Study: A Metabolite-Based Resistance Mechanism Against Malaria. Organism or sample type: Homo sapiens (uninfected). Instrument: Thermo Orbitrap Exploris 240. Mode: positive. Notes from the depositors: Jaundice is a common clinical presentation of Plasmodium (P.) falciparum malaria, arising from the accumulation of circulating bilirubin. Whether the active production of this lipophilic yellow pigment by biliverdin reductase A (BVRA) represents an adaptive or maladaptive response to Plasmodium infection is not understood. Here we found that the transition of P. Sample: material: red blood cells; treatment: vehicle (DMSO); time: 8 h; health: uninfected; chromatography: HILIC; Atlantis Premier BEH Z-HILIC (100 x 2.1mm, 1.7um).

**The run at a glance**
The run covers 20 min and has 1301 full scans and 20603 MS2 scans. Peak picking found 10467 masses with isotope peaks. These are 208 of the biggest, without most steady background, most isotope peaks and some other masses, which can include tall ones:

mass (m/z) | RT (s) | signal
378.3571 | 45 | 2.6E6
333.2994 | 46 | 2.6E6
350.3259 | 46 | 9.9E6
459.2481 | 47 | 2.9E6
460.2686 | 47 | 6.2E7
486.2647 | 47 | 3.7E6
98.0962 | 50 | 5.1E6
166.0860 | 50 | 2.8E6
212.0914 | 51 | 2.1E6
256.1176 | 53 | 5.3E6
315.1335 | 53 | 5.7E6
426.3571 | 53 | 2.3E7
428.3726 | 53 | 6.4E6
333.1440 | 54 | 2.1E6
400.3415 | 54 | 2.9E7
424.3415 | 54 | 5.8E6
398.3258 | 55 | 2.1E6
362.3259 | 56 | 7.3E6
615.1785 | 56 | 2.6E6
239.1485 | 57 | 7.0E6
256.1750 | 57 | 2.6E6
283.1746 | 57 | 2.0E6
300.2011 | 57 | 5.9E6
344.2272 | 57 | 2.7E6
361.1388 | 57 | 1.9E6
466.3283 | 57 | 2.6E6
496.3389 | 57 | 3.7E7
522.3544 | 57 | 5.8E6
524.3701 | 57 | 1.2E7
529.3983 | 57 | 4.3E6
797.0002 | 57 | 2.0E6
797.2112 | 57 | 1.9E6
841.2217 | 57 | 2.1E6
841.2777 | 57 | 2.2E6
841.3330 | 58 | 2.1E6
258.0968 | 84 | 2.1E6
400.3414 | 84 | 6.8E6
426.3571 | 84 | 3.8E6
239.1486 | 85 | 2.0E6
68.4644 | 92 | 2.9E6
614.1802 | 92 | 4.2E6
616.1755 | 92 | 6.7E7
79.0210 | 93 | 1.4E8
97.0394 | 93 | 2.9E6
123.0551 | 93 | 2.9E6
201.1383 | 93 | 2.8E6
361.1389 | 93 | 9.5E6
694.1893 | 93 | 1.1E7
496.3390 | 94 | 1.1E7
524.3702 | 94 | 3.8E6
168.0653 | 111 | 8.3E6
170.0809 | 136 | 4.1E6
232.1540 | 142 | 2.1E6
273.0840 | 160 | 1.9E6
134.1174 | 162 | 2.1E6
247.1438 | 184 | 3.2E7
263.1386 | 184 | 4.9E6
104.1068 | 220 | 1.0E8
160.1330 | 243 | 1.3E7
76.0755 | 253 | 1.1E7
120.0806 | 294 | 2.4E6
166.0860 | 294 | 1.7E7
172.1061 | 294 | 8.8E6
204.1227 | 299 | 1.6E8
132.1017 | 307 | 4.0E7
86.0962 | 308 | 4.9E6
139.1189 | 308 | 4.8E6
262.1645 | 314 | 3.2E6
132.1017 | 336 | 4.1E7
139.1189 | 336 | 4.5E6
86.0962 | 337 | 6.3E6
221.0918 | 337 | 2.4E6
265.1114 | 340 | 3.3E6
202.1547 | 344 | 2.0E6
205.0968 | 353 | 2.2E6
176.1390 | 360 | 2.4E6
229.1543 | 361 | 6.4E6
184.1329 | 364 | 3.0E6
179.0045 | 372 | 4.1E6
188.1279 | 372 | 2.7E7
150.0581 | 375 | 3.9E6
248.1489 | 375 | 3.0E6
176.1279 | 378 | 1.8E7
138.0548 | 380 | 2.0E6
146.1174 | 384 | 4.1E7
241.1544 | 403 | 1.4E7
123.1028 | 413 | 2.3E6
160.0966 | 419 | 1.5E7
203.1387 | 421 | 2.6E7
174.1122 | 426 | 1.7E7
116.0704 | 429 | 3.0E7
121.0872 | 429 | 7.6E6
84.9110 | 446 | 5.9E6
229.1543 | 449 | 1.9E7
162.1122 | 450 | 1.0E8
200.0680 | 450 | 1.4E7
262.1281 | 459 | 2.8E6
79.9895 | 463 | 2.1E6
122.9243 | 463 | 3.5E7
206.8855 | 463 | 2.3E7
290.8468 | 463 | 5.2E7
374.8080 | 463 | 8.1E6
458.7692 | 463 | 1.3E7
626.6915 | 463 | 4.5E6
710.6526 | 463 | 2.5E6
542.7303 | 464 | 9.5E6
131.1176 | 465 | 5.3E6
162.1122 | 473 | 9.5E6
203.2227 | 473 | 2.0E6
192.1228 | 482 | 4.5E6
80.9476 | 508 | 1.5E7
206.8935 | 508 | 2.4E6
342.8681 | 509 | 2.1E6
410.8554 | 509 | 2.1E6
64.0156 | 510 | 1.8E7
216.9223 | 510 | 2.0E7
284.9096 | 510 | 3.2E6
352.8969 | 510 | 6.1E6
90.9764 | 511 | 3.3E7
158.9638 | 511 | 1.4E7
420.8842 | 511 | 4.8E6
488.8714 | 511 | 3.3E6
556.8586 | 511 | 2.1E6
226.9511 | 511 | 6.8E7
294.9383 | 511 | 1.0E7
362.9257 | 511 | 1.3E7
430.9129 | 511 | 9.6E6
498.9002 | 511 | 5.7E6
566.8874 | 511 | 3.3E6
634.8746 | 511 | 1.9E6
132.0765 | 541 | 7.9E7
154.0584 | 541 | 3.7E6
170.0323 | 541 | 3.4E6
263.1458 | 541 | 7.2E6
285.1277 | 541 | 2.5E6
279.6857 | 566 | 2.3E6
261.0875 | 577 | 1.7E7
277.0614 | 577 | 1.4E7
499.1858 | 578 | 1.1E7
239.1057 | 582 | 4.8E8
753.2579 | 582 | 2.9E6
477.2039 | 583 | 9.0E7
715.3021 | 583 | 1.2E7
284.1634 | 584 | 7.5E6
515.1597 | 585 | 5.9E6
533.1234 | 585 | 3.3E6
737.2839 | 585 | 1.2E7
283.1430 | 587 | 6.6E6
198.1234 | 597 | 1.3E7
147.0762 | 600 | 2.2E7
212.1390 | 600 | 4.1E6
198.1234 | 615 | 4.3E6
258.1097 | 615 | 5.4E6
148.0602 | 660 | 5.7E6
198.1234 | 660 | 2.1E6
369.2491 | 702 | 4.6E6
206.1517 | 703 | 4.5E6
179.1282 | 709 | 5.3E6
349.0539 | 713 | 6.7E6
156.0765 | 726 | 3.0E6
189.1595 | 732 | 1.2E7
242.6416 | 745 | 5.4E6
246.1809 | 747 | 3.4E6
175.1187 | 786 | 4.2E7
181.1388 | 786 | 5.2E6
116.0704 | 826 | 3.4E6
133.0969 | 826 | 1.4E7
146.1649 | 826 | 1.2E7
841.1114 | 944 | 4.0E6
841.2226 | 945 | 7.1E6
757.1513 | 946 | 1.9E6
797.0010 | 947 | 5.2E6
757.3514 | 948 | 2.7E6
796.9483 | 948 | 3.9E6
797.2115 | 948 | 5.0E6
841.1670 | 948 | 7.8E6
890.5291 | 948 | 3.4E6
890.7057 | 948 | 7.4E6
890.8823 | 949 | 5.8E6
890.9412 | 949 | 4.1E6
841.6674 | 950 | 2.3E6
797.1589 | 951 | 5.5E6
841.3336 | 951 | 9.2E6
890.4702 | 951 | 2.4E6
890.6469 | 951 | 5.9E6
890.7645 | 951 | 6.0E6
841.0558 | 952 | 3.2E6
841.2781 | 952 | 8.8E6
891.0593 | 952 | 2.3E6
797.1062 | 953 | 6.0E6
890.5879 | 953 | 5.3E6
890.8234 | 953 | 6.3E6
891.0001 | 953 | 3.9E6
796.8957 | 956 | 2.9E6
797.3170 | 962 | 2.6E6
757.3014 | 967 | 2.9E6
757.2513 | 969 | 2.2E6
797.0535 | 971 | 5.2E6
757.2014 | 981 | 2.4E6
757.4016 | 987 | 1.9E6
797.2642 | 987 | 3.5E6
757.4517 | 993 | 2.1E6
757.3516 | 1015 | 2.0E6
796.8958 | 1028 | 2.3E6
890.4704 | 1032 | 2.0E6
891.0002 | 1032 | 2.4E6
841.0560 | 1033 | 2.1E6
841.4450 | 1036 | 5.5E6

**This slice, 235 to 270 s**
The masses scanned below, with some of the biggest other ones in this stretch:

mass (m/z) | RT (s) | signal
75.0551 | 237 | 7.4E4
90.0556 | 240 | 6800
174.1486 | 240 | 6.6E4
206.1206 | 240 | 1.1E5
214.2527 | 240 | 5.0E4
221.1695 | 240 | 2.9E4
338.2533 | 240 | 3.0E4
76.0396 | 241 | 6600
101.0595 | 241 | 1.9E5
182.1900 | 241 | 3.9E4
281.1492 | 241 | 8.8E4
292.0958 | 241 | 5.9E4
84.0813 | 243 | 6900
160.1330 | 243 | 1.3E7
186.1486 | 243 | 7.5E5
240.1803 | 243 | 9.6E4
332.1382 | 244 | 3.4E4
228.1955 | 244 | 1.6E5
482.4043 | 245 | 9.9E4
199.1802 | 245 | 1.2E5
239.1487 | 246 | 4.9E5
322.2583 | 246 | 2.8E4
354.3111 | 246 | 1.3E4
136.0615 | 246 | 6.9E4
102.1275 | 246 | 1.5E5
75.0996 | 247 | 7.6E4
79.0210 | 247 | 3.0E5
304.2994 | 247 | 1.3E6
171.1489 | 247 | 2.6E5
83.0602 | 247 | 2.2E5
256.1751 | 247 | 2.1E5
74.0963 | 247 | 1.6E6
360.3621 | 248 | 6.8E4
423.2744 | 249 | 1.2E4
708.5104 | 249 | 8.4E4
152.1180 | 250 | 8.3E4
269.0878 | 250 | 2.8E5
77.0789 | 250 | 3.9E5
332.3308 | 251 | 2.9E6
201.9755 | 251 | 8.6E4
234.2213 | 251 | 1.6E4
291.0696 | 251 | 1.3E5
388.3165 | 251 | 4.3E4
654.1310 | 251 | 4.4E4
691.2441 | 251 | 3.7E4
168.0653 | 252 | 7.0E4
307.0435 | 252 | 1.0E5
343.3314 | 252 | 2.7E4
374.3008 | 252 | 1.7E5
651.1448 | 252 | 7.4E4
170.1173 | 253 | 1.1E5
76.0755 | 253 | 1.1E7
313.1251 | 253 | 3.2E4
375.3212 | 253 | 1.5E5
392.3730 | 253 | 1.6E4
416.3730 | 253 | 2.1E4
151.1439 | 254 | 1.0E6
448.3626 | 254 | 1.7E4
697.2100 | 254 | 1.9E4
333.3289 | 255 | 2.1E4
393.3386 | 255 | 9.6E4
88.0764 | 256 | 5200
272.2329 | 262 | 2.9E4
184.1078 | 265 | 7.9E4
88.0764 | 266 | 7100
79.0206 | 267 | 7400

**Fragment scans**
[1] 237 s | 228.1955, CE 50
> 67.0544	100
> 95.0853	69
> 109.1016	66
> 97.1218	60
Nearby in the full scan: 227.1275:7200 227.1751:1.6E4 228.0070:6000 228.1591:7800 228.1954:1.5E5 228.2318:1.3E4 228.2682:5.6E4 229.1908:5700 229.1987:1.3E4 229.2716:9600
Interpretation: Ion formula C13H26NO2+; adduct and structure open. Estimated probability 0.99.
Annotated peaks:
  67.0544 C5H7+
  95.0853 C7H11+
  109.1016 C8H13+

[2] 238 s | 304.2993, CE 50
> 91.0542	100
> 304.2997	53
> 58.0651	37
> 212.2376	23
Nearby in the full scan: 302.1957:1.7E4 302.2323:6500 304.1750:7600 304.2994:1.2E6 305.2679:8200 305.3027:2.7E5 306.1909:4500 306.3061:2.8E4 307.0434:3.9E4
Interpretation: Ion formula C21H38N+; adduct and structure open. Estimated probability 1.00. Class: Benzene and substituted derivatives.
Annotated peaks:
  58.0651 C3H8N+
  91.0542 C7H7+
  212.2376 C14H30N+
  304.2997 precursor

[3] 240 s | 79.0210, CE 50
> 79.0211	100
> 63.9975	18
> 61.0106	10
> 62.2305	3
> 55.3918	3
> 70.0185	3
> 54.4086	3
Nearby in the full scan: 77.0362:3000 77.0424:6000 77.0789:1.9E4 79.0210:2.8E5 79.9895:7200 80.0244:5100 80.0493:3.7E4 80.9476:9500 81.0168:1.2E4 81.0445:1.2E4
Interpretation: C2H7OS+; most likely C2H6OS as [M+H]+. No structure assigned. Estimated probability 0.77.
Ranked candidates for C2H6OS [M+H]+:
  Dimethyl sulfoxide, C[S+](C)[O-] (43%)
  1-sulfanylethanol, CC(O)S (9%)
  2-Mercaptoethanol, OCCS (7%)
  not listed (41%)
Annotated peaks:
  61.0106 C2H5S+
  79.0211 precursor

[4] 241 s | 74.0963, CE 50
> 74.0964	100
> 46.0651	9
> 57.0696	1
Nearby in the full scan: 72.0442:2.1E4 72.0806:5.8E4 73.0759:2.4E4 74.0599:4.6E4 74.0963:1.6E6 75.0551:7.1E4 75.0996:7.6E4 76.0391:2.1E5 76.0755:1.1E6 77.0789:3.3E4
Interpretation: Ion formula C4H12N+; adduct and structure open. Estimated probability 1.00.
Annotated peaks:
  46.0651 C2H8N+
  57.0696 C4H9+
  74.0964 precursor

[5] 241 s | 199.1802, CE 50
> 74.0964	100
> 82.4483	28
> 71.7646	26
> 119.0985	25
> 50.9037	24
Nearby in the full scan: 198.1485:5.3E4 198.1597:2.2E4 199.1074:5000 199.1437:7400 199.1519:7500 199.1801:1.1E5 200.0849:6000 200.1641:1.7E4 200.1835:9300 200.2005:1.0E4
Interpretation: C11H23N2O+; most likely C11H22N2O as [M+H]+. No structure assigned. Some main peaks are unassigned, so the spectrum may be mixed.

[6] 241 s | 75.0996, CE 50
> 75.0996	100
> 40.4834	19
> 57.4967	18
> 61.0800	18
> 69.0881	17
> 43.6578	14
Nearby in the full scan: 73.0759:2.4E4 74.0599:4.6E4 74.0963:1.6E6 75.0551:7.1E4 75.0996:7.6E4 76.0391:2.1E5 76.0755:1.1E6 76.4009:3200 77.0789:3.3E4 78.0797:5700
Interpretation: Ion formula C4H12N+; adduct and structure open. What was isolated is the M+1 isotope of that ion. The spectrum may be mixed.

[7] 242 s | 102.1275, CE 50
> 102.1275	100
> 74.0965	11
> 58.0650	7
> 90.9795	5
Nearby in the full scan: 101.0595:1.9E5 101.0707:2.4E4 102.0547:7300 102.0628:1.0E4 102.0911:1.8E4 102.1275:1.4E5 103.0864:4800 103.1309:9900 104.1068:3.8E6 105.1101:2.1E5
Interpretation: C6H16N+; most likely C6H15N as [M+H]+. No structure assigned. Estimated probability 0.83.
Ranked candidates for C6H15N [M+H]+:
  Triethylamine, CCN(CC)CC (42%)
  hexylamine, CCCCCCN (17%)
  not listed (41%)
Annotated peaks:
  58.0650 C3H8N+
  74.0965 C4H12N+
  102.1275 precursor

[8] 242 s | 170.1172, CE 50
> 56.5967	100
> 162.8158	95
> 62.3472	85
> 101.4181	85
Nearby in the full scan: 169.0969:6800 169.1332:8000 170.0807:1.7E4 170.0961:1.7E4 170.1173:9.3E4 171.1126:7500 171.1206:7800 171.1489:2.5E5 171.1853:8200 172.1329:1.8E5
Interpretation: Ion formula C9H16NO2+; adduct and structure open. A better scan would help confirm this. Some main peaks are unassigned, so the spectrum may be mixed.

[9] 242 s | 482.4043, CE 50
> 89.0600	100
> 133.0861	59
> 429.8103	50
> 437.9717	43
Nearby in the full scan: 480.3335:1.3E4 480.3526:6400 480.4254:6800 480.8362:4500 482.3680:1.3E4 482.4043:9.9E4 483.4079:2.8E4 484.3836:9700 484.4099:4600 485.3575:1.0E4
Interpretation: C25H56NO7+; most likely C25H52O7 as [M+NH4]+. No structure assigned. A better scan would help confirm this. Estimated probability 0.83.
Ranked candidates for C25H52O7 [M+NH4]+:
  CCCCCCCCCCCCCOCCOCCOCCOCCOCCOCCO (23%)
  CC(C)CCCCCCCCCCOCCOCCOCCOCCOCCOCCO (4%)
  not listed (73%)

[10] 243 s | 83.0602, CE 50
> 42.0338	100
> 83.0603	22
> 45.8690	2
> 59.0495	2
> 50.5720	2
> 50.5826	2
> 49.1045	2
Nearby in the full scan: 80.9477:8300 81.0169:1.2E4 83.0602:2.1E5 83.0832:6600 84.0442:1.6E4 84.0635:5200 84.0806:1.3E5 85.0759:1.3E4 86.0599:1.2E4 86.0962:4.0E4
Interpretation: Ion formula C4H7N2+; adduct and structure open. Estimated probability 0.99.
Annotated peaks:
  42.0338 C2H4N+
  83.0603 precursor

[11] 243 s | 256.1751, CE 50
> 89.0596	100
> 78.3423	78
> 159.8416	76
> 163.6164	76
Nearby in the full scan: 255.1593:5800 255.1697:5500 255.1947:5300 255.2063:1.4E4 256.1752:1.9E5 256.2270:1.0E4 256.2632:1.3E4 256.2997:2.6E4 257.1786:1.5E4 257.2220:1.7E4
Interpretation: Ion formula C10H26NO6+; adduct and structure open. Another ion of the same compound would help confirm this.

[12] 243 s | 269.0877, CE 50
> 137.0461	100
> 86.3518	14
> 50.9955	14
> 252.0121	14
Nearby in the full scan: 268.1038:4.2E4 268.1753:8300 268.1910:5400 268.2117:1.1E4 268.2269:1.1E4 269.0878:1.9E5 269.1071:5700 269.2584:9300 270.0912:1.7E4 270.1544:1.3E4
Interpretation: C10H13N4O5+; most likely C10H12N4O5 as [M+H]+. No structure assigned. Estimated probability 0.76.
Ranked candidates for C10H12N4O5 [M+H]+:
  Inosine, O=c1nc[nH]c2c1ncn2C1OC(CO)C(O)C1O (37%)
  Allopurinol riboside, OCC1OC(n2ncc3c(O)ncnc32)C(O)C1O (9%)
  O=c1ncn(C2OC(CO)C(O)C2O)c2nc[nH]c12 (4%)
  not listed (50%)
Annotated peaks:
  137.0461 C5H5N4O+

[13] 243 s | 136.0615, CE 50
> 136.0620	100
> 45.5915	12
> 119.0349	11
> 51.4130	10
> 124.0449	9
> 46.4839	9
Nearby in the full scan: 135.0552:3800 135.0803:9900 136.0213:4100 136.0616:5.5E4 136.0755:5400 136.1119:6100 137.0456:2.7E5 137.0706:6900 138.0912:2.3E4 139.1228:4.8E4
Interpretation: Ion formula C5H6N5+; adduct and structure open. A better scan would help confirm this.

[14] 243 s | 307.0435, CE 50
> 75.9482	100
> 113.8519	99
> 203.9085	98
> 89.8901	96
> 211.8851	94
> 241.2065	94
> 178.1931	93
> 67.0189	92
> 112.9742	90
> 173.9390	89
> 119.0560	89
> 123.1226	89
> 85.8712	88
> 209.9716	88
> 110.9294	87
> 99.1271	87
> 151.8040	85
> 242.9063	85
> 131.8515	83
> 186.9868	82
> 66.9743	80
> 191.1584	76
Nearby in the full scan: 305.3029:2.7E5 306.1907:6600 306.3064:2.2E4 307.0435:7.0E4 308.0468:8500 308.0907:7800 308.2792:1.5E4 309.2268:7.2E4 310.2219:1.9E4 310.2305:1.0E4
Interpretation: Comes out with scan 12, and the two masses fit one molecule, C10H12N4O5, as [M+H]+ there and [M+K]+ here. The ion is then C10H12KN4O5+.

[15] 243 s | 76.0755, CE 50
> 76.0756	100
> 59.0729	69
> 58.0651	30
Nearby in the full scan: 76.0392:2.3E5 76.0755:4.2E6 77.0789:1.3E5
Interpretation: Ion formula C3H10NO+; adduct and structure open. Estimated probability 1.00. Class: Organonitrogen compounds. Possibly formed in the source.
Annotated peaks:
  58.0651 C3H8N+
  76.0756 precursor

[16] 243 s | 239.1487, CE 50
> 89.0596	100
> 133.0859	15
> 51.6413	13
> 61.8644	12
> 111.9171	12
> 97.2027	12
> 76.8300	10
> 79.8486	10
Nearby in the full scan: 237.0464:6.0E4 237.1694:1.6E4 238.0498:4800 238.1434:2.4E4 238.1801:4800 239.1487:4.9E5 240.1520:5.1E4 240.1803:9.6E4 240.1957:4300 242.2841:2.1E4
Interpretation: Tentatively pentaethylene glycol, OCCOCCOCCOCCOCCO (C10H22O6, [M+H]+). Estimated probability 0.68.
Ranked candidates for C10H22O6 [M+H]+:
  pentaethylene glycol, OCCOCCOCCOCCOCCO (68%)
  not listed (32%)
Annotated peaks:
  89.0596 C4H9O2+
  133.0859 C6H13O3+

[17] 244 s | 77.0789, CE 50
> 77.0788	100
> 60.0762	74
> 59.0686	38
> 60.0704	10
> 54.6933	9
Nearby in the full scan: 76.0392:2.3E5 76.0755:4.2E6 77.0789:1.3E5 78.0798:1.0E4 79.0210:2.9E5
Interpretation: Ion formula C3H10NO+; adduct and structure open. What was isolated is the M+1 isotope of that ion.

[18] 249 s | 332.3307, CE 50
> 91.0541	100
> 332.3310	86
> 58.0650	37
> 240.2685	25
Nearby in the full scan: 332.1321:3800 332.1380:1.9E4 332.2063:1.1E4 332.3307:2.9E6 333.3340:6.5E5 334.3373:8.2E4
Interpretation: [M]+ of C23H42N: Benzyl-dimethyl-tetradecylammonium, CCCCCCCCCCCCCC[N+](C)(C)Cc1ccccc1, or an isomer much like it. Estimated probability 0.97. Class: Benzene and substituted derivatives.
Annotated peaks:
  58.0650 C3H8N+
  91.0541 C7H7+
  240.2685 C16H34N+
  332.3310 precursor

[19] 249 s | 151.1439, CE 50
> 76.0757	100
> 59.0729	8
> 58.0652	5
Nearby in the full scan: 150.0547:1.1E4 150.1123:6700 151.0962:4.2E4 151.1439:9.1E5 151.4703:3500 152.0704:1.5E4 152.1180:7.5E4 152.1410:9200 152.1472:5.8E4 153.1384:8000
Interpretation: Ion formula C6H19N2O2+; adduct and structure open. Estimated probability 1.00. Class: Organonitrogen compounds.
Annotated peaks:
  58.0652 C3H8N+
  76.0757 C3H10NO+

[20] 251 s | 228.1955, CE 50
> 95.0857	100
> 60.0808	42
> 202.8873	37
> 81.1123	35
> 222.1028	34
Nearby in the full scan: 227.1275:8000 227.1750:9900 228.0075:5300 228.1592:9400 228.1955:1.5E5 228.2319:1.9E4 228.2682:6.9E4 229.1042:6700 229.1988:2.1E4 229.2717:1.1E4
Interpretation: Ion formula C13H26NO2+; adduct and structure open. Estimated probability 0.98.
Annotated peaks:
  60.0808 C3H10N+
  95.0857 C7H11+

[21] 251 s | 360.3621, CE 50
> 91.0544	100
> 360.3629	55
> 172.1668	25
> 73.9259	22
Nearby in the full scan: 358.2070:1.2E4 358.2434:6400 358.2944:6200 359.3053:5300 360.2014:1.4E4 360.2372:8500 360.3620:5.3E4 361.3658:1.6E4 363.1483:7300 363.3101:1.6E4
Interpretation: Ion formula C25H46N+; adduct and structure open. Estimated probability 0.95.
Annotated peaks:
  91.0544 C7H7+
  360.3629 precursor

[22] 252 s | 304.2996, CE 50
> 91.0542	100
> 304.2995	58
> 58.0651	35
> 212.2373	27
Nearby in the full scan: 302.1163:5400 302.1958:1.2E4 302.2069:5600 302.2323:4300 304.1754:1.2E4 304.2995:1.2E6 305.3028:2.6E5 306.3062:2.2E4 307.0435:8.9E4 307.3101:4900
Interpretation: [M]+ of C21H38N: Benzododecinium, CCCCCCCCCCCC[N+](C)(C)Cc1ccccc1, or an isomer much like it. Estimated probability 0.97.
Annotated peaks:
  58.0651 C3H8N+
  91.0542 C7H7+
  212.2373 C14H30N+
  304.2995 precursor

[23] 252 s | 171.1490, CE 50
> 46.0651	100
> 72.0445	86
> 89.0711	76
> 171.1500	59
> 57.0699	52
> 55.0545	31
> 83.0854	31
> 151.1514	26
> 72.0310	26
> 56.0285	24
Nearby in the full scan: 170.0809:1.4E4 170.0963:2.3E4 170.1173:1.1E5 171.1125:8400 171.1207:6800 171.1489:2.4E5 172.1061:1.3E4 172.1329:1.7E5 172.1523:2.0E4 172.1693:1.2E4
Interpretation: Likely 3-Cyclohexyl-1,1-dimethylurea, CN(C)C(=O)NC1CCCCC1 (C9H18N2O, [M+H]+). Estimated probability 0.89.
Ranked candidates for C9H18N2O [M+H]+:
  3-Cyclohexyl-1,1-dimethylurea, CN(C)C(=O)NC1CCCCC1 (89%)
  not listed (11%)
Annotated peaks:
  46.0651 C2H8N+
  55.0545 C4H7+
  57.0699 C4H9+
  72.0445 C3H6NO+
  83.0854 C6H11+
  89.0711 C3H9N2O+
  171.1500 precursor

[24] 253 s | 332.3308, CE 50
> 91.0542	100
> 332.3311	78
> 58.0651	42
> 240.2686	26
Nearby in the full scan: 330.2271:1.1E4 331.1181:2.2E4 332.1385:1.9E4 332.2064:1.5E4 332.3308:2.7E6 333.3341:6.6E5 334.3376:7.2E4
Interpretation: [M]+ of C23H42N: Benzyl-dimethyl-tetradecylammonium, CCCCCCCCCCCCCC[N+](C)(C)Cc1ccccc1, or an isomer much like it. Estimated probability 0.97.
Annotated peaks:
  58.0651 C3H8N+
  91.0542 C7H7+
  240.2686 C16H34N+
  332.3311 precursor

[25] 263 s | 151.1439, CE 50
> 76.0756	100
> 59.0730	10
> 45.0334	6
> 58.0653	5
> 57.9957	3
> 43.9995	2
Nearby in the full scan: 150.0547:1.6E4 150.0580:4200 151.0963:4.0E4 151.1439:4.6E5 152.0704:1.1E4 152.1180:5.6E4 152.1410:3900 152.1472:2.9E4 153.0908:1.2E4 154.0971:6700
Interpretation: Ion formula C6H19N2O2+; adduct and structure open. Estimated probability 1.00.
Annotated peaks:
  45.0334 C2H5O+
  58.0653 C3H8N+
  76.0756 C3H10NO+

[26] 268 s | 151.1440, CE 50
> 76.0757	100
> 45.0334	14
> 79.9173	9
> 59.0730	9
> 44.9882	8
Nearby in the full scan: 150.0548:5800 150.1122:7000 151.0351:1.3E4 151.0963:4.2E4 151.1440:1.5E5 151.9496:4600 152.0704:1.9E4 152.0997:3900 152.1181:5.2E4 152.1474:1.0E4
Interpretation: Ion formula C6H19N2O2+; adduct and structure open. Estimated probability 1.00.
Annotated peaks:
  45.0334 C2H5O+
  76.0757 C3H10NO+

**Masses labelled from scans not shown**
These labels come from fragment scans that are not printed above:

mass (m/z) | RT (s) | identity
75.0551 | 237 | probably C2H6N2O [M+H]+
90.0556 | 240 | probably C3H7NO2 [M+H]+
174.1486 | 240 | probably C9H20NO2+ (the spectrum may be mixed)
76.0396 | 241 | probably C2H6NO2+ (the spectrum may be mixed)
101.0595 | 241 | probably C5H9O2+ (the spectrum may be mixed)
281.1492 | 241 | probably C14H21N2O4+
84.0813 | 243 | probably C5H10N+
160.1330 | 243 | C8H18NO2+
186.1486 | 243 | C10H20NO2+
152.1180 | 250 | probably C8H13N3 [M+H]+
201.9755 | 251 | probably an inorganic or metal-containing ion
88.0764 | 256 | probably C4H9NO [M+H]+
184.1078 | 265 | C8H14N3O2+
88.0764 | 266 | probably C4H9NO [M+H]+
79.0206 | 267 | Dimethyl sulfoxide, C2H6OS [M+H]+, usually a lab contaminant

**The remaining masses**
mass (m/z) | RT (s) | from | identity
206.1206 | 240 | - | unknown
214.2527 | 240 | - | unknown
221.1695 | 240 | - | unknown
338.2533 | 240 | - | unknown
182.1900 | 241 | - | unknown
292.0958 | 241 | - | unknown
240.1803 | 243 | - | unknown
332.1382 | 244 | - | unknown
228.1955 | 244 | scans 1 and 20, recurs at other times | C13H26NO2+ (perhaps background, or a peak's tail)
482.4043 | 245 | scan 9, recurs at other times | probably C25H52O7 [M+NH4]+ (perhaps background, or a peak's tail)
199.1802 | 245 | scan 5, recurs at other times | probably C11H22N2O [M+H]+ (the spectrum may be mixed) (perhaps background, or a peak's tail)
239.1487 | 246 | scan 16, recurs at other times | tentatively pentaethylene glycol, C10H22O6 [M+H]+, usually a lab contaminant (perhaps background, or a peak's tail)
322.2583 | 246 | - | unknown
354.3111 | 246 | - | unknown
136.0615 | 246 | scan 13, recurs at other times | probably C5H6N5+ (perhaps background, or a peak's tail)
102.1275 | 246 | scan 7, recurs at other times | probably C6H15N [M+H]+ (perhaps background, or a peak's tail)
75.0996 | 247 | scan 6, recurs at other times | perhaps an isotope peak of C4H12N+ (perhaps background, or a peak's tail)
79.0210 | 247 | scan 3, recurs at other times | probably C2H6OS [M+H]+ (perhaps background, or a peak's tail)
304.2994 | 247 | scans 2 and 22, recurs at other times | Benzododecinium or an isomer, C21H38N [M]+, usually a lab contaminant (perhaps background, or a peak's tail)
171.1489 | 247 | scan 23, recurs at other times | likely 3-Cyclohexyl-1,1-dimethylurea, C9H18N2O [M+H]+ (perhaps background, or a peak's tail)
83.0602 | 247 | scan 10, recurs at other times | C4H7N2+ (perhaps background, or a peak's tail)
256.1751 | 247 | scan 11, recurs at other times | probably C10H26NO6+ (perhaps background, or a peak's tail)
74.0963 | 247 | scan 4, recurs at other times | C4H12N+ (perhaps background, or a peak's tail)
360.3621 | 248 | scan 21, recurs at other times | C25H46N+ (perhaps background, or a peak's tail)
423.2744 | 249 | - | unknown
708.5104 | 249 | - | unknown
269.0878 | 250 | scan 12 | probably C10H12N4O5 [M+H]+
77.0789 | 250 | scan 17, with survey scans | probably an isotope peak of 76.0755
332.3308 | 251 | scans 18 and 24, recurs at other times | Benzyl-dimethyl-tetradecylammonium or an isomer, C23H42N [M]+, usually a lab contaminant (perhaps background, or a peak's tail)
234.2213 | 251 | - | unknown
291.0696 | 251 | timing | probably [M+Na]+ of the molecule that gives 269.0878 (C10H12N4O5)
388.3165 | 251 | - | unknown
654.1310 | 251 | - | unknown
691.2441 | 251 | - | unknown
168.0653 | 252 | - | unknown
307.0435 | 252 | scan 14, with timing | probably [M+K]+ of the molecule that gives 269.0878 (C10H12N4O5)
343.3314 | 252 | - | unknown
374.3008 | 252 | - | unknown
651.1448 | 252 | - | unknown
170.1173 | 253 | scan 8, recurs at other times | probably C9H16NO2+ (the spectrum may be mixed) (perhaps background, or a peak's tail)
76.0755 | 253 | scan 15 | C3H10NO+
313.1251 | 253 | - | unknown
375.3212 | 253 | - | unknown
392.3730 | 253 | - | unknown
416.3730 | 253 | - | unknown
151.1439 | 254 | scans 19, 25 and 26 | C6H19N2O2+
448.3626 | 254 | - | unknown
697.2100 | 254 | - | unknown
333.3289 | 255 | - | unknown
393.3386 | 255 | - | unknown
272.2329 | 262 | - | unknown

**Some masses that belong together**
- At 250 s, 3 masses probably come from one molecule, C10H12N4O5: 269.0878 [M+H]+, 291.0696 [M+Na]+ and 307.0435 [M+K]+.